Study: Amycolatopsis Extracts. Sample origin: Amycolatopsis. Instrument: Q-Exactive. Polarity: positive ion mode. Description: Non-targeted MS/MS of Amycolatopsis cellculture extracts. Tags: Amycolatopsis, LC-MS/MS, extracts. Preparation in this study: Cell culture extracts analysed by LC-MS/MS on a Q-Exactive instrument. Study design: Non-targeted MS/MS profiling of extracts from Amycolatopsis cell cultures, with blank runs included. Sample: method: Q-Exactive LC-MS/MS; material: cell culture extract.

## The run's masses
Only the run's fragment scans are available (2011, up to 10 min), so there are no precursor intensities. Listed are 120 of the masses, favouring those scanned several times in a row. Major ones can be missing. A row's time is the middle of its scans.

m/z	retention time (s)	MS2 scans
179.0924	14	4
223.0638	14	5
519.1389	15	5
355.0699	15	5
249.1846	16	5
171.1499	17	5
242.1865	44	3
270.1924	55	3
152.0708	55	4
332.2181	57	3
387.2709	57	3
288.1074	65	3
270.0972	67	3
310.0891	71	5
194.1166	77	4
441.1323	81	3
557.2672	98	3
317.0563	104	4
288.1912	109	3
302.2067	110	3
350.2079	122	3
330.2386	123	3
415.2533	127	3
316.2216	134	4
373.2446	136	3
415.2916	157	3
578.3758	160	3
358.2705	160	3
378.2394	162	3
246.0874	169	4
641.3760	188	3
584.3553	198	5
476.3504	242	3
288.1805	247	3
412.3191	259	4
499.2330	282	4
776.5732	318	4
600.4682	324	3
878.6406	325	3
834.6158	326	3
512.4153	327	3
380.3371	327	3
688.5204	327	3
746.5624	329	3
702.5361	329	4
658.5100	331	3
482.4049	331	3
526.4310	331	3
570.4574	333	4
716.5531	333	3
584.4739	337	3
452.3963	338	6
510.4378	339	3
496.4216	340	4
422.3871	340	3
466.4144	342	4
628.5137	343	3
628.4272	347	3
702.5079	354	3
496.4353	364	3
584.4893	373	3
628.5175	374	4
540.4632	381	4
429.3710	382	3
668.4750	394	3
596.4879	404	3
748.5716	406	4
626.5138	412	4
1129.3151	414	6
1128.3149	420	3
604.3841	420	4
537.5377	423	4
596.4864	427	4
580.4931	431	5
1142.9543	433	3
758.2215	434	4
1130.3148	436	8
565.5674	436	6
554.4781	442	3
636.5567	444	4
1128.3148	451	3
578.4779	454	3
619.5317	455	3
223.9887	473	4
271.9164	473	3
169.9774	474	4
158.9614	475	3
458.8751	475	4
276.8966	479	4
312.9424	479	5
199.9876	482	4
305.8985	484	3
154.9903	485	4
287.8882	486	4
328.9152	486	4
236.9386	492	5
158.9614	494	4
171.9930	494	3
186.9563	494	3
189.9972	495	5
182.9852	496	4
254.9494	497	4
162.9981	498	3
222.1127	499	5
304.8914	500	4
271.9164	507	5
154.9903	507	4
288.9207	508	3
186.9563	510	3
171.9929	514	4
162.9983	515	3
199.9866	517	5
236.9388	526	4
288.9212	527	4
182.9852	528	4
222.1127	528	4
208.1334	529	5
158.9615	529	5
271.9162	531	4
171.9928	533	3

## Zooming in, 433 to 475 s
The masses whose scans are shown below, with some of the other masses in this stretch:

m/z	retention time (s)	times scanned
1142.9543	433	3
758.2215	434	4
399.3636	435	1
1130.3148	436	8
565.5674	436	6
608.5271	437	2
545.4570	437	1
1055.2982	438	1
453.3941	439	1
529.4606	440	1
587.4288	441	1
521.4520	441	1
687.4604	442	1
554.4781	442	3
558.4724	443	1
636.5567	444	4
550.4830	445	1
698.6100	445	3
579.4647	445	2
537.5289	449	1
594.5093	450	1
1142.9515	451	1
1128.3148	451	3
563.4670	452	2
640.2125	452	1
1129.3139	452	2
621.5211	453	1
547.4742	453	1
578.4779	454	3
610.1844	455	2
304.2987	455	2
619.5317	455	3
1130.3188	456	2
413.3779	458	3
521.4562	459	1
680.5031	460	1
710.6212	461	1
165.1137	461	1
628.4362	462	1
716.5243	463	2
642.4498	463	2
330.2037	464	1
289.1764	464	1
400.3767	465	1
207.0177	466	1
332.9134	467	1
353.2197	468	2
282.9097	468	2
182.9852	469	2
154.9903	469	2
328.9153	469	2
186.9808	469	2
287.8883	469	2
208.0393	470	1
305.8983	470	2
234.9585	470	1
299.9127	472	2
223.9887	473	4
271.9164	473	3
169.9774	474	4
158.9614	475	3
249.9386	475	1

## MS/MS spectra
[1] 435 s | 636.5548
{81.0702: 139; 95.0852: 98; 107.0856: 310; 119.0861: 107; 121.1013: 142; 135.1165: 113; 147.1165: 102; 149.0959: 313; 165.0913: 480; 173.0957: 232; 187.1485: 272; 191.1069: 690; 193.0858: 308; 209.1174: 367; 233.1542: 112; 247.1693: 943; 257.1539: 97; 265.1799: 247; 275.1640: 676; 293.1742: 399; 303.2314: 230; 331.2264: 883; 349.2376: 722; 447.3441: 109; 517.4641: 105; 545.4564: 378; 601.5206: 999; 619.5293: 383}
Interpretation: Likely formula C39H70O5 ([M+NH4]+, ion C39H74NO5+). Estimated probability 0.82.
Annotated peaks: 81.0702 C6H9+; 95.0852 C7H11+; 107.0856 C8H11+; 119.0861 C9H11+; 121.1013 C9H13+; 135.1165 C10H15+; 147.1165 C11H15+; 149.0959 C10H13O+; 165.0913 C10H13O2+; 173.0957 C12H13O+; 187.1485 C14H19+; 191.1069 C12H15O2+; 193.0858 C11H13O3+; 209.1174 C12H17O3+; 233.1542 C15H21O2+; 247.1693 C16H23O2+; 257.1539 C17H21O2+; 265.1799 C16H25O3+; 275.1640 C17H23O3+; 293.1742 C17H25O4+; 303.2314 C20H31O2+; 331.2264 C21H31O3+; 349.2376 C21H33O4+; 601.5206 C39H69O4+ (H2O + NH3 lost); 619.5293 C39H71O5+ (NH3 lost)

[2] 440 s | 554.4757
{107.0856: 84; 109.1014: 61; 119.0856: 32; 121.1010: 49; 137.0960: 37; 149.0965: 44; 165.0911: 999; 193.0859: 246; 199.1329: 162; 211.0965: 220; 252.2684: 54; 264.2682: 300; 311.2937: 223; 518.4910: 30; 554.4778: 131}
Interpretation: Composition C33H64NO5+; not identified further. Estimated probability 0.98.
Annotated peaks: 107.0856 C8H11+; 109.1014 C8H13+; 121.1010 C9H13+; 149.0965 C10H13O+; 165.0911 C10H13O2+; 193.0859 C11H13O3+; 199.1329 C11H19O3+; 211.0965 C11H15O4+; 252.2684 C17H34N+; 264.2682 C18H34N+; 311.2937 C20H39O2+; 554.4778 C33H64NO5+ (precursor)

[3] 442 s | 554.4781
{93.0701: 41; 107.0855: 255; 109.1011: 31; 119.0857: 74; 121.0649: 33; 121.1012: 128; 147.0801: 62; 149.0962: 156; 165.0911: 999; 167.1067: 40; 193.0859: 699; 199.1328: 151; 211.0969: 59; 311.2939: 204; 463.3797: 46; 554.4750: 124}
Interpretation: Likely formula C33H60O5 ([M+NH4]+, ion C33H64NO5+). Estimated probability 0.94.
Annotated peaks: 93.0701 C7H9+; 107.0855 C8H11+; 119.0857 C9H11+; 121.1012 C9H13+; 147.0801 C10H11O+; 149.0962 C10H13O+; 165.0911 C10H13O2+; 167.1067 C10H15O2+; 193.0859 C11H13O3+; 199.1328 C11H19O3+; 211.0969 C11H15O4+; 311.2939 C20H39O2+; 554.4750 C33H64NO5+ (precursor)

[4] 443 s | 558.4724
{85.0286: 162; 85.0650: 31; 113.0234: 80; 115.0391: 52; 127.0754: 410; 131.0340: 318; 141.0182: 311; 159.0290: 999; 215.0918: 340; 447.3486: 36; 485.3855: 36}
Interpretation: Likely formula C32H60O6 ([M+NH4]+, ion C32H64NO6+). Estimated probability 0.99. Class: Fatty Acyls.
Annotated peaks: 85.0286 C4H5O2+; 113.0234 C5H5O3+; 115.0391 C5H7O3+; 127.0754 C7H11O2+; 131.0340 C5H7O4+; 141.0182 C6H5O4+; 159.0290 C6H7O5+; 215.0918 C10H15O5+

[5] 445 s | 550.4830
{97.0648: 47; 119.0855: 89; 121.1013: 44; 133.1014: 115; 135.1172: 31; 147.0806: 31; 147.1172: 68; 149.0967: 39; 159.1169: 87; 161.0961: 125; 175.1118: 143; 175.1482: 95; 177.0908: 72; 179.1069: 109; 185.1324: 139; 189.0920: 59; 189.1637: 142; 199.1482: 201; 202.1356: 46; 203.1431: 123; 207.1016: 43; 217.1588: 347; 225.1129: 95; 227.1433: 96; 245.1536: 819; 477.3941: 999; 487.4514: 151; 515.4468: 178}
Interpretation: Composition C34H64NO4+; not identified further. Estimated probability 0.98.
Annotated peaks: 97.0648 C6H9O+; 119.0855 C9H11+; 121.1013 C9H13+; 133.1014 C10H13+; 147.1172 C11H15+; 159.1169 C12H15+; 161.0961 C11H13O+; 175.1118 C12H15O+; 175.1482 C13H19+; 177.0908 C11H13O2+; 179.1069 C11H15O2+; 185.1324 C14H17+; 189.0920 C12H13O2+; 189.1637 C14H21+; 199.1482 C15H19+; 203.1431 C14H19O+; 207.1016 C12H15O3+; 217.1588 C15H21O+; 225.1129 C12H17O4+; 227.1433 C16H19O+; 245.1536 C16H21O2+; 477.3941 C30H53O4+ (C4H11N lost); 487.4514 C33H59O2+ (CH5NO2 lost); 515.4468 C34H59O3+ (H2O + NH3 lost)

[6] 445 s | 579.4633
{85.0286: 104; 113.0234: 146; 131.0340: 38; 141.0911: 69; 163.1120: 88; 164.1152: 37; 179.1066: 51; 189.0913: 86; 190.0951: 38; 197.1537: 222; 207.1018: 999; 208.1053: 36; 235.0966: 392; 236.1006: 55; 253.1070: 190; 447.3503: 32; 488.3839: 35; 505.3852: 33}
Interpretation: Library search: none. Formula candidates: C35H63O6+, score 0.74. If right, neutral C35H62O6, [M+H]+. If C35H63O6+: assigned ions: 253.1070 C13H17O5+, 235.0966 C13H15O4+, 207.1018 C12H15O3+, 197.1537 C12H21O2+, 189.0913 C12H13O2+, 179.1066 C11H15O2+, 163.1120 C11H15O+, 141.0911 C8H13O2+, 113.0234 C5H5O3+, 85.0286 C4H5O2+.

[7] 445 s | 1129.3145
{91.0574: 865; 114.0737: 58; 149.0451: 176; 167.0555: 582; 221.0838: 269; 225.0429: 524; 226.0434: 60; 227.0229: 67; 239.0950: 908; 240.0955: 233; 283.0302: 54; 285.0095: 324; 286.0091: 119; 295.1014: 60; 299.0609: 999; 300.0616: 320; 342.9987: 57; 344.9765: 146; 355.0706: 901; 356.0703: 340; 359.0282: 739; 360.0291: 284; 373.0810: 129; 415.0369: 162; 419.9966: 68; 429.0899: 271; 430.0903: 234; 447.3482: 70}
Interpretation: Likely siloxane background ion. Estimated probability 0.95.

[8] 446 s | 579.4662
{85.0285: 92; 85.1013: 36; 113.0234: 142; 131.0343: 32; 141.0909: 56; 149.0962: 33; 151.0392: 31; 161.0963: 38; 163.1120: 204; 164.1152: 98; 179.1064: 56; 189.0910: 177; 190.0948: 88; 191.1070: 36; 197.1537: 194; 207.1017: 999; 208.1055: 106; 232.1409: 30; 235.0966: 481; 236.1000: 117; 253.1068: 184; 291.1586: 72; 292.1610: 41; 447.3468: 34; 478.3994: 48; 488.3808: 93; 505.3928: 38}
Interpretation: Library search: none. No formula scored well. Small ions: 163.1120 C11H15O+, 113.0234 C5H5O3+, 85.0285 C4H5O2+.

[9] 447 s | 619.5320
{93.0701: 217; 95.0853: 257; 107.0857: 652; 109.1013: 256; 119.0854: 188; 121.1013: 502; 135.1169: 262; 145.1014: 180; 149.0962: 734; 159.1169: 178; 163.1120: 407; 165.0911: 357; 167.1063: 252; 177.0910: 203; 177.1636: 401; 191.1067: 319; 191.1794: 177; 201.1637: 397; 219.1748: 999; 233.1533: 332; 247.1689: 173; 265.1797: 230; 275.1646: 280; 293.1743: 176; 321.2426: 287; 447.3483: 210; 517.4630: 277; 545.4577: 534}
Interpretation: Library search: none. Formula candidates: C39H71O5+, score 0.46. Small ions: 163.1120 C11H15O+, 159.1169 C12H15+, 149.0962 C10H13O+, 145.1014 C11H13+, 135.1169 C10H15+, 121.1013 C9H13+, 119.0854 C9H11+, 109.1013 C8H13+, 107.0857 C8H11+, 95.0853 C7H11+, 93.0701 C7H9+.

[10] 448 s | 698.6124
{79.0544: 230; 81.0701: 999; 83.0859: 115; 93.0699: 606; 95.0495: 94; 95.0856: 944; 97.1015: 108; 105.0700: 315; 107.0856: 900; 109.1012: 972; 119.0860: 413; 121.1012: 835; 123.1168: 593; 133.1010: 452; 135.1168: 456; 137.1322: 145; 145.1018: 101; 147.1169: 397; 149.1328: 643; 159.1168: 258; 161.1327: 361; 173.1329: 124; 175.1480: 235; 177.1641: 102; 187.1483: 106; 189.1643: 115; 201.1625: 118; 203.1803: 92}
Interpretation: Likely formula C45H76O4 ([M+NH4]+, ion C45H80NO4+). Estimated probability 0.88.
Annotated peaks: 79.0544 C6H7+; 81.0701 C6H9+; 83.0859 C6H11+; 93.0699 C7H9+; 95.0495 C6H7O+; 95.0856 C7H11+; 97.1015 C7H13+; 105.0700 C8H9+; 107.0856 C8H11+; 109.1012 C8H13+; 119.0860 C9H11+; 121.1012 C9H13+; 123.1168 C9H15+; 133.1010 C10H13+; 135.1168 C10H15+; 137.1322 C10H17+; 145.1018 C11H13+; 147.1169 C11H15+; 149.1328 C11H17+; 159.1168 C12H15+; 161.1327 C12H17+; 173.1329 C13H17+; 175.1480 C13H19+; 177.1641 C13H21+; 187.1483 C14H19+; 189.1643 C14H21+; 203.1803 C15H23+

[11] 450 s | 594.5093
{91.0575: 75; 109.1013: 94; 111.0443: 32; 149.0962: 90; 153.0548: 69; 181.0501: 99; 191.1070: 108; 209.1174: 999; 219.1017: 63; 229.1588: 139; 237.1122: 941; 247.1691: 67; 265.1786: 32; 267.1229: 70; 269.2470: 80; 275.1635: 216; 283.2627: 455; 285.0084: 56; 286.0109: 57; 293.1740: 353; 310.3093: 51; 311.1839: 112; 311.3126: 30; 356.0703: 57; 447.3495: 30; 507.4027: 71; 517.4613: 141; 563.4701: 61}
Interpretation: Likely formula C36H64O5 ([M+NH4]+, ion C36H68NO5+). Estimated probability 0.97.
Annotated peaks: 109.1013 C8H13+; 149.0962 C10H13O+; 153.0548 C8H9O3+; 181.0501 C9H9O4+; 191.1070 C12H15O2+; 209.1174 C12H17O3+; 219.1017 C13H15O3+; 229.1588 C16H21O+; 237.1122 C13H17O4+; 247.1691 C16H23O2+; 267.1229 C14H19O5+; 269.2470 C17H33O2+; 275.1635 C17H23O3+; 283.2627 C18H35O2+; 293.1740 C17H25O4+; 310.3093 C20H40NO+; 311.1839 C17H27O5+; 507.4027 C31H55O5+ (C5H13N lost); 517.4613 C34H61O3+ (C2H7NO2 lost); 563.4701 C35H63O5+ (CH5N lost)

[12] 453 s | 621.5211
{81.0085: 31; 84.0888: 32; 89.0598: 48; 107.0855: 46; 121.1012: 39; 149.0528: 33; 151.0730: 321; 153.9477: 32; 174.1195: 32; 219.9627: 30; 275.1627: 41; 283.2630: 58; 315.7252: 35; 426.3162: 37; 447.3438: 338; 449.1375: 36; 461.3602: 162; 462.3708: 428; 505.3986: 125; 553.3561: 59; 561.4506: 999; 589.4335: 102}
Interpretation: Composition C37H69N2O5+; not identified further. This ion alone may not settle the call. Estimated probability 0.90.
Annotated peaks: 107.0855 C8H11+; 283.2630 C18H35O2+; 462.3708 C29H50O4+•; 505.3986 C30H53N2O4+; 561.4506 C35H61O5+ (C2H8N2 lost)

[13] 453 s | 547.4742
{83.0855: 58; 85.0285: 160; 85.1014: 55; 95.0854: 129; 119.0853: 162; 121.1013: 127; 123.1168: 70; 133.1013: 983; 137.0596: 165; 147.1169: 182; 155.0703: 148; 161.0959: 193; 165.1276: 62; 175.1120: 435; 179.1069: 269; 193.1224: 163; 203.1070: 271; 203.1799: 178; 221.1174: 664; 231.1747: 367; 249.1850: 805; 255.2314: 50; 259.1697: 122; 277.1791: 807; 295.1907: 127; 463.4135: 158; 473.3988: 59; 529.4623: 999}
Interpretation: Composition C35H63O4+; not identified further. Estimated probability 1.00.
Annotated peaks: 83.0855 C6H11+; 85.0285 C4H5O2+; 85.1014 C6H13+; 95.0854 C7H11+; 119.0853 C9H11+; 121.1013 C9H13+; 123.1168 C9H15+; 133.1013 C10H13+; 137.0596 C8H9O2+; 147.1169 C11H15+; 155.0703 C8H11O3+; 161.0959 C11H13O+; 165.1276 C11H17O+; 175.1120 C12H15O+; 179.1069 C11H15O2+; 193.1224 C12H17O2+; 203.1070 C13H15O2+; 203.1799 C15H23+; 221.1174 C13H17O3+; 231.1747 C16H23O+; 249.1850 C16H25O2+; 255.2314 C16H31O2+; 259.1697 C17H23O2+; 277.1791 C17H25O3+; 295.1907 C17H27O4+; 463.4135 C30H55O3+ (C5H8O lost); 473.3988 C31H53O3+ (C4H10O lost); 529.4623 C35H61O3+ (H2O lost)

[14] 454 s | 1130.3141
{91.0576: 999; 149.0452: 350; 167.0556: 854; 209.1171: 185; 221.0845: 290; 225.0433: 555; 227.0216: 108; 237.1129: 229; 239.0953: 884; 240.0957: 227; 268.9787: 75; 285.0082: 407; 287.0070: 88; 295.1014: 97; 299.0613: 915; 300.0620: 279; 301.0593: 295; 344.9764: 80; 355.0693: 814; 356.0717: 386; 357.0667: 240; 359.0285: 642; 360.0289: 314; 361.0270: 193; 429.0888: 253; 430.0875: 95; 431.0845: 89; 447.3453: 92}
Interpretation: Likely siloxane background ion. Estimated probability 0.95.

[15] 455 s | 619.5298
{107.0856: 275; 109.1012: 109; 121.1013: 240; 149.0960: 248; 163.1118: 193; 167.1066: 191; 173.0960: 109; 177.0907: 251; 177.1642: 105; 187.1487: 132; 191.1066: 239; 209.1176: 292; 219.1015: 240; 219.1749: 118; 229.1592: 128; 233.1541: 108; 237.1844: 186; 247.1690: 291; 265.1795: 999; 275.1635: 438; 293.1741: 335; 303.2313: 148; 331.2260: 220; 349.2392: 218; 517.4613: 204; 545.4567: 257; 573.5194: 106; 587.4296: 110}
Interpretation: Composition C39H71O5+; not identified further. This ion alone may not settle the call. Estimated probability 0.92.
Annotated peaks: 107.0856 C8H11+; 109.1012 C8H13+; 121.1013 C9H13+; 149.0960 C10H13O+; 163.1118 C11H15O+; 167.1066 C10H15O2+; 173.0960 C12H13O+; 177.0907 C11H13O2+; 177.1642 C13H21+; 187.1487 C14H19+; 191.1066 C12H15O2+; 209.1176 C12H17O3+; 219.1015 C13H15O3+; 219.1749 C15H23O+; 229.1592 C16H21O+; 233.1541 C15H21O2+; 237.1844 C15H25O2+; 247.1690 C16H23O2+; 265.1795 C16H25O3+; 275.1635 C17H23O3+; 293.1741 C17H25O4+; 303.2313 C20H31O2+; 331.2260 C21H31O3+; 349.2392 C21H33O4+; 517.4613 C34H61O3+; 545.4567 C35H61O4+ (C4H10O lost)

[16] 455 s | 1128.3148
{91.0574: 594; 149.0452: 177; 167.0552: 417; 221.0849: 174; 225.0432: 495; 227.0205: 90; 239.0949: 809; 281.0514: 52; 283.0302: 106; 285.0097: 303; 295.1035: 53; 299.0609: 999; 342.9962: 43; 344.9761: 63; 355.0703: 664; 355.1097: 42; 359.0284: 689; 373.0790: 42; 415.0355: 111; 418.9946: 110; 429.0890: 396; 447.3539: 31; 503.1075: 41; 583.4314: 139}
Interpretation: Likely siloxane background ion. Estimated probability 0.95.

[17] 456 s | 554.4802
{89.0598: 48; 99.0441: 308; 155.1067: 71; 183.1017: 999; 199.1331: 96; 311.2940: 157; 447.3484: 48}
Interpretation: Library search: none. Formula candidates: C33H64NO5+, score 0.54. If C33H64NO5+: assigned product ions: 311.2940 C20H39O2+, 199.1331 C11H19O3+, 183.1017 C10H15O3+, 155.1067 C9H15O2+, 99.0441 C5H7O2+.

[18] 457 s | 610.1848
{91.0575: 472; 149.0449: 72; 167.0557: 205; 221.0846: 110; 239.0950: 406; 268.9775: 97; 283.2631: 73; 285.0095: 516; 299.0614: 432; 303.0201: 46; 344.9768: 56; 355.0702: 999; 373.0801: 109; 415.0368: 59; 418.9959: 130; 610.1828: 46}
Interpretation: Likely siloxane background ion. Estimated probability 0.95.

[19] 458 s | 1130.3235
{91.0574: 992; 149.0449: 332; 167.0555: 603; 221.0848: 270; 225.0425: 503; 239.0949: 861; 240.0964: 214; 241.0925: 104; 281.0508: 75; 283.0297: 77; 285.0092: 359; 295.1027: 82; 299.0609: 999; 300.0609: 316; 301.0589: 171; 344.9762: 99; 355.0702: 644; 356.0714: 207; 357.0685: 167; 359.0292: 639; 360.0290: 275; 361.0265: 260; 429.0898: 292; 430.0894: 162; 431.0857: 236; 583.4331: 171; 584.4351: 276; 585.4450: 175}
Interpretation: Likely siloxane background ion. Estimated probability 0.95.

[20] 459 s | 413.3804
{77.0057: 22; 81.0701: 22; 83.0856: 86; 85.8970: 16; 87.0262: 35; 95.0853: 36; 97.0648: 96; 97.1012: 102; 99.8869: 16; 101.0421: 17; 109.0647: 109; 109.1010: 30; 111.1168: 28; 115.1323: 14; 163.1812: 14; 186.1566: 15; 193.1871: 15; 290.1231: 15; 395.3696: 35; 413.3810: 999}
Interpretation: Tentative composition C26H53OS+. This scan alone may not settle the call. Estimated probability 0.82.
Annotated peaks: 77.0057 C2H5OS+; 81.0701 C6H9+; 83.0856 C6H11+; 87.0262 C4H7S+; 95.0853 C7H11+; 97.0648 C6H9O+; 97.1012 C7H13+; 101.0421 C5H9S+; 109.1010 C8H13+; 111.1168 C8H15+; 395.3696 C26H51S+ (H2O lost); 413.3810 C26H53OS+ (precursor)

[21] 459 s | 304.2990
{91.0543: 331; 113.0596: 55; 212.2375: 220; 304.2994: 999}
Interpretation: Tentatively Benzododecinium, CCCCCCCCCCCC[N+](C)(C)Cc1ccccc1 or a related isomer (C21H38N, [M]+). Estimated probability 0.66. Class: Benzene and substituted derivatives.
Annotated peaks: 91.0543 C7H7+; 212.2375 C14H30N+ (C7H8 lost); 304.2994 C21H38N+ (precursor)

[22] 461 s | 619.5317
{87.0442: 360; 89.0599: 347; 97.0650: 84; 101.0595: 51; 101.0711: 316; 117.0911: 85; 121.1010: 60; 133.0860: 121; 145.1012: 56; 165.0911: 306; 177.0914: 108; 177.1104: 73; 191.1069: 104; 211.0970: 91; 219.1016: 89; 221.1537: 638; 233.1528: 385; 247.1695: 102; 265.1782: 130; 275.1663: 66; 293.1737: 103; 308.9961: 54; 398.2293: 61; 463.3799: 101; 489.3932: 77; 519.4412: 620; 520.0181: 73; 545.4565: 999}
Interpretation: Tentative composition C39H71O5+. Estimated probability 0.82.
Annotated peaks: 87.0442 C4H7O2+; 97.0650 C6H9O+; 101.0595 C5H9O2+; 117.0911 C6H13O2+; 121.1010 C9H13+; 145.1012 C11H13+; 165.0911 C10H13O2+; 177.0914 C11H13O2+; 191.1069 C12H15O2+; 211.0970 C11H15O4+; 219.1016 C13H15O3+; 221.1537 C14H21O2+; 233.1528 C15H21O2+; 247.1695 C16H23O2+; 293.1737 C17H25O4+; 463.3799 C29H51O4+; 489.3932 C31H53O4+; 519.4412 C33H59O4+; 545.4565 C35H61O4+ (C4H10O lost)

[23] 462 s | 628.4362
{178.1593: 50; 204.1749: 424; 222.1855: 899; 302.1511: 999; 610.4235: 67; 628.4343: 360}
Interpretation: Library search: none. Formula candidates: C41H58NO4+, score 0.76. If right, neutral C41H57NO4, [M+H]+. If C41H58NO4+: fragment formulas: 610.4235 C41H56NO3+, 222.1855 C14H24NO+, 204.1749 C14H22N+, 178.1593 C12H20N+.

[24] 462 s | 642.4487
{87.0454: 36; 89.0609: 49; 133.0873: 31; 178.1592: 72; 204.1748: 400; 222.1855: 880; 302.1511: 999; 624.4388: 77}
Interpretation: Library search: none. Formula candidates: C37H60N3O6+, score 0.35; C42H60NO4+, score 0.15.

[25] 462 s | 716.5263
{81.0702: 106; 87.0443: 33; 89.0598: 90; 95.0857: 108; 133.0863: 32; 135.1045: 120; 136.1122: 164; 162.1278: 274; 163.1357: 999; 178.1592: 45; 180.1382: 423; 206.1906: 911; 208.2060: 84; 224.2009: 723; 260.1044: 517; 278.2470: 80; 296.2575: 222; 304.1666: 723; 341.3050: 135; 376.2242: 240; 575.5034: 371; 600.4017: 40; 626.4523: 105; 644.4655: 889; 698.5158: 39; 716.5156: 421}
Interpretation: Lipid: PE 34:2 (C39H74NO8P, [M+H]+). Sum composition; the individual chains are not resolved.
Annotated peaks: 81.0702 C6H9+; 95.0857 C7H11+; 135.1045 C9H13N+•; 136.1122 C9H14N+; 162.1278 C11H16N+; 163.1357 C11H17N+•; 178.1592 C12H20N+; 180.1382 C11H18NO+; 206.1906 C14H24N+; 208.2060 C14H26N+; 224.2009 C14H26NO+; 260.1044 C11H19NO4P+; 278.2470 C18H32NO+; 296.2575 C18H34NO2+; 304.1666 C14H27NO4P+; 341.3050 C21H41O3+; 376.2242 C18H35NO5P+; 575.5034 C37H67O4+; 600.4017 C32H59NO7P+; 626.4523 C35H65NO6P+ (C4H10O2 lost); 644.4655 C35H67NO7P+ (C4H8O lost); 716.5156 C39H75NO8P+ (precursor)

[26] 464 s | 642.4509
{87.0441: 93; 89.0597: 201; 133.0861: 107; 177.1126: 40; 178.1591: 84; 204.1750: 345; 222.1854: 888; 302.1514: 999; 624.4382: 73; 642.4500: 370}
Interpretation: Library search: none. No formula scored well. Small ions: 133.0861 C6H13O3+, 89.0597 C4H9O2+, 87.0441 C4H7O2+. Possible markers: 89.0597 (polyethylene glycol unit).

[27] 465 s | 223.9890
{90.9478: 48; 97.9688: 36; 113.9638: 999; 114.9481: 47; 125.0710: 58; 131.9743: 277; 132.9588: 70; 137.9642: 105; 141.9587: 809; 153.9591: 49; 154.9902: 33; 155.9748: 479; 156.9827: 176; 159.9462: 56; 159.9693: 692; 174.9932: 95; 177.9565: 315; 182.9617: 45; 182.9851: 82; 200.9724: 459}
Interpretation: Likely inorganic or metal-containing ion. Estimated probability 0.80.

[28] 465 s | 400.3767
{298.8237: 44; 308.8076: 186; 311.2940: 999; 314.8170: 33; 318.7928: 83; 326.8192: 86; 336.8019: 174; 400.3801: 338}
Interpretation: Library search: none. Formula candidates: C24H50NO3+, score 0.11.

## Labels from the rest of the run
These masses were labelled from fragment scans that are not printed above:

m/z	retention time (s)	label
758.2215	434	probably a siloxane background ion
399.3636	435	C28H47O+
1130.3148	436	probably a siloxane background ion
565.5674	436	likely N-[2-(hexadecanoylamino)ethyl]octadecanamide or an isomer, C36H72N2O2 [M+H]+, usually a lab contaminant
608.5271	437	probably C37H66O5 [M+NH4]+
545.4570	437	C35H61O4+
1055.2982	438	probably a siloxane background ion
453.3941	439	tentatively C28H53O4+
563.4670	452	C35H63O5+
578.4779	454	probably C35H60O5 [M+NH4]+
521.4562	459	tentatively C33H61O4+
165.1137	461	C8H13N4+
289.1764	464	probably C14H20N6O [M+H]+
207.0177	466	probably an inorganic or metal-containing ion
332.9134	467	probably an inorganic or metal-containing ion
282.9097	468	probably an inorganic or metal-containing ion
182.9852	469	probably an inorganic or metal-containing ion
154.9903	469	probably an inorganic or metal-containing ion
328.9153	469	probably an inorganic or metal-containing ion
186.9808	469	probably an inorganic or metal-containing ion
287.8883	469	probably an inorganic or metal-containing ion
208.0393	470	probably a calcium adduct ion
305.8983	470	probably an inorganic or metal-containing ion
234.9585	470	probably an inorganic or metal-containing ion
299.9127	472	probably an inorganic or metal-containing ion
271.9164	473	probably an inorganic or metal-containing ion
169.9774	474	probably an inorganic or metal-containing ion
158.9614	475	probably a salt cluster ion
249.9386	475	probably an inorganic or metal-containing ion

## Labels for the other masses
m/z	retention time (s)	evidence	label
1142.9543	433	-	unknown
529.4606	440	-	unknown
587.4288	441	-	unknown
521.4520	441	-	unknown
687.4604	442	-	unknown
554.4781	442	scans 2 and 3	probably C33H60O5 [M+NH4]+
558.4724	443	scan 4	probably C32H60O6 [M+NH4]+
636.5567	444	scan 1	probably C39H70O5 [M+NH4]+
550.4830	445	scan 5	C34H64NO4+
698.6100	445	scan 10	probably C45H76O4 [M+NH4]+
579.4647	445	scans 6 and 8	unknown
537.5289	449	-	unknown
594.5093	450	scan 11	probably C36H64O5 [M+NH4]+
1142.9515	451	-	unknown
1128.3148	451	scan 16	probably a siloxane background ion
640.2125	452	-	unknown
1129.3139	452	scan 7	probably a siloxane background ion
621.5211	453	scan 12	probably C37H69N2O5+
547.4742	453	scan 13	C35H63O4+
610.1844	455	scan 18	probably a siloxane background ion
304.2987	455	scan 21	tentatively Benzododecinium or an isomer, C21H38N [M]+, usually a lab contaminant
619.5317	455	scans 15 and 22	probably C39H71O5+
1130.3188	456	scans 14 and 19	probably a siloxane background ion
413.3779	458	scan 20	tentatively C26H53OS+
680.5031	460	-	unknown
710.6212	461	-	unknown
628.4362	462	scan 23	unknown
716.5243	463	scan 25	PE 34:2, C39H74NO8P [M+H]+
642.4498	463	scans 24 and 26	unknown
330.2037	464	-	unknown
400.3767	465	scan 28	unknown
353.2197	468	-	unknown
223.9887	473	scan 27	probably an inorganic or metal-containing ion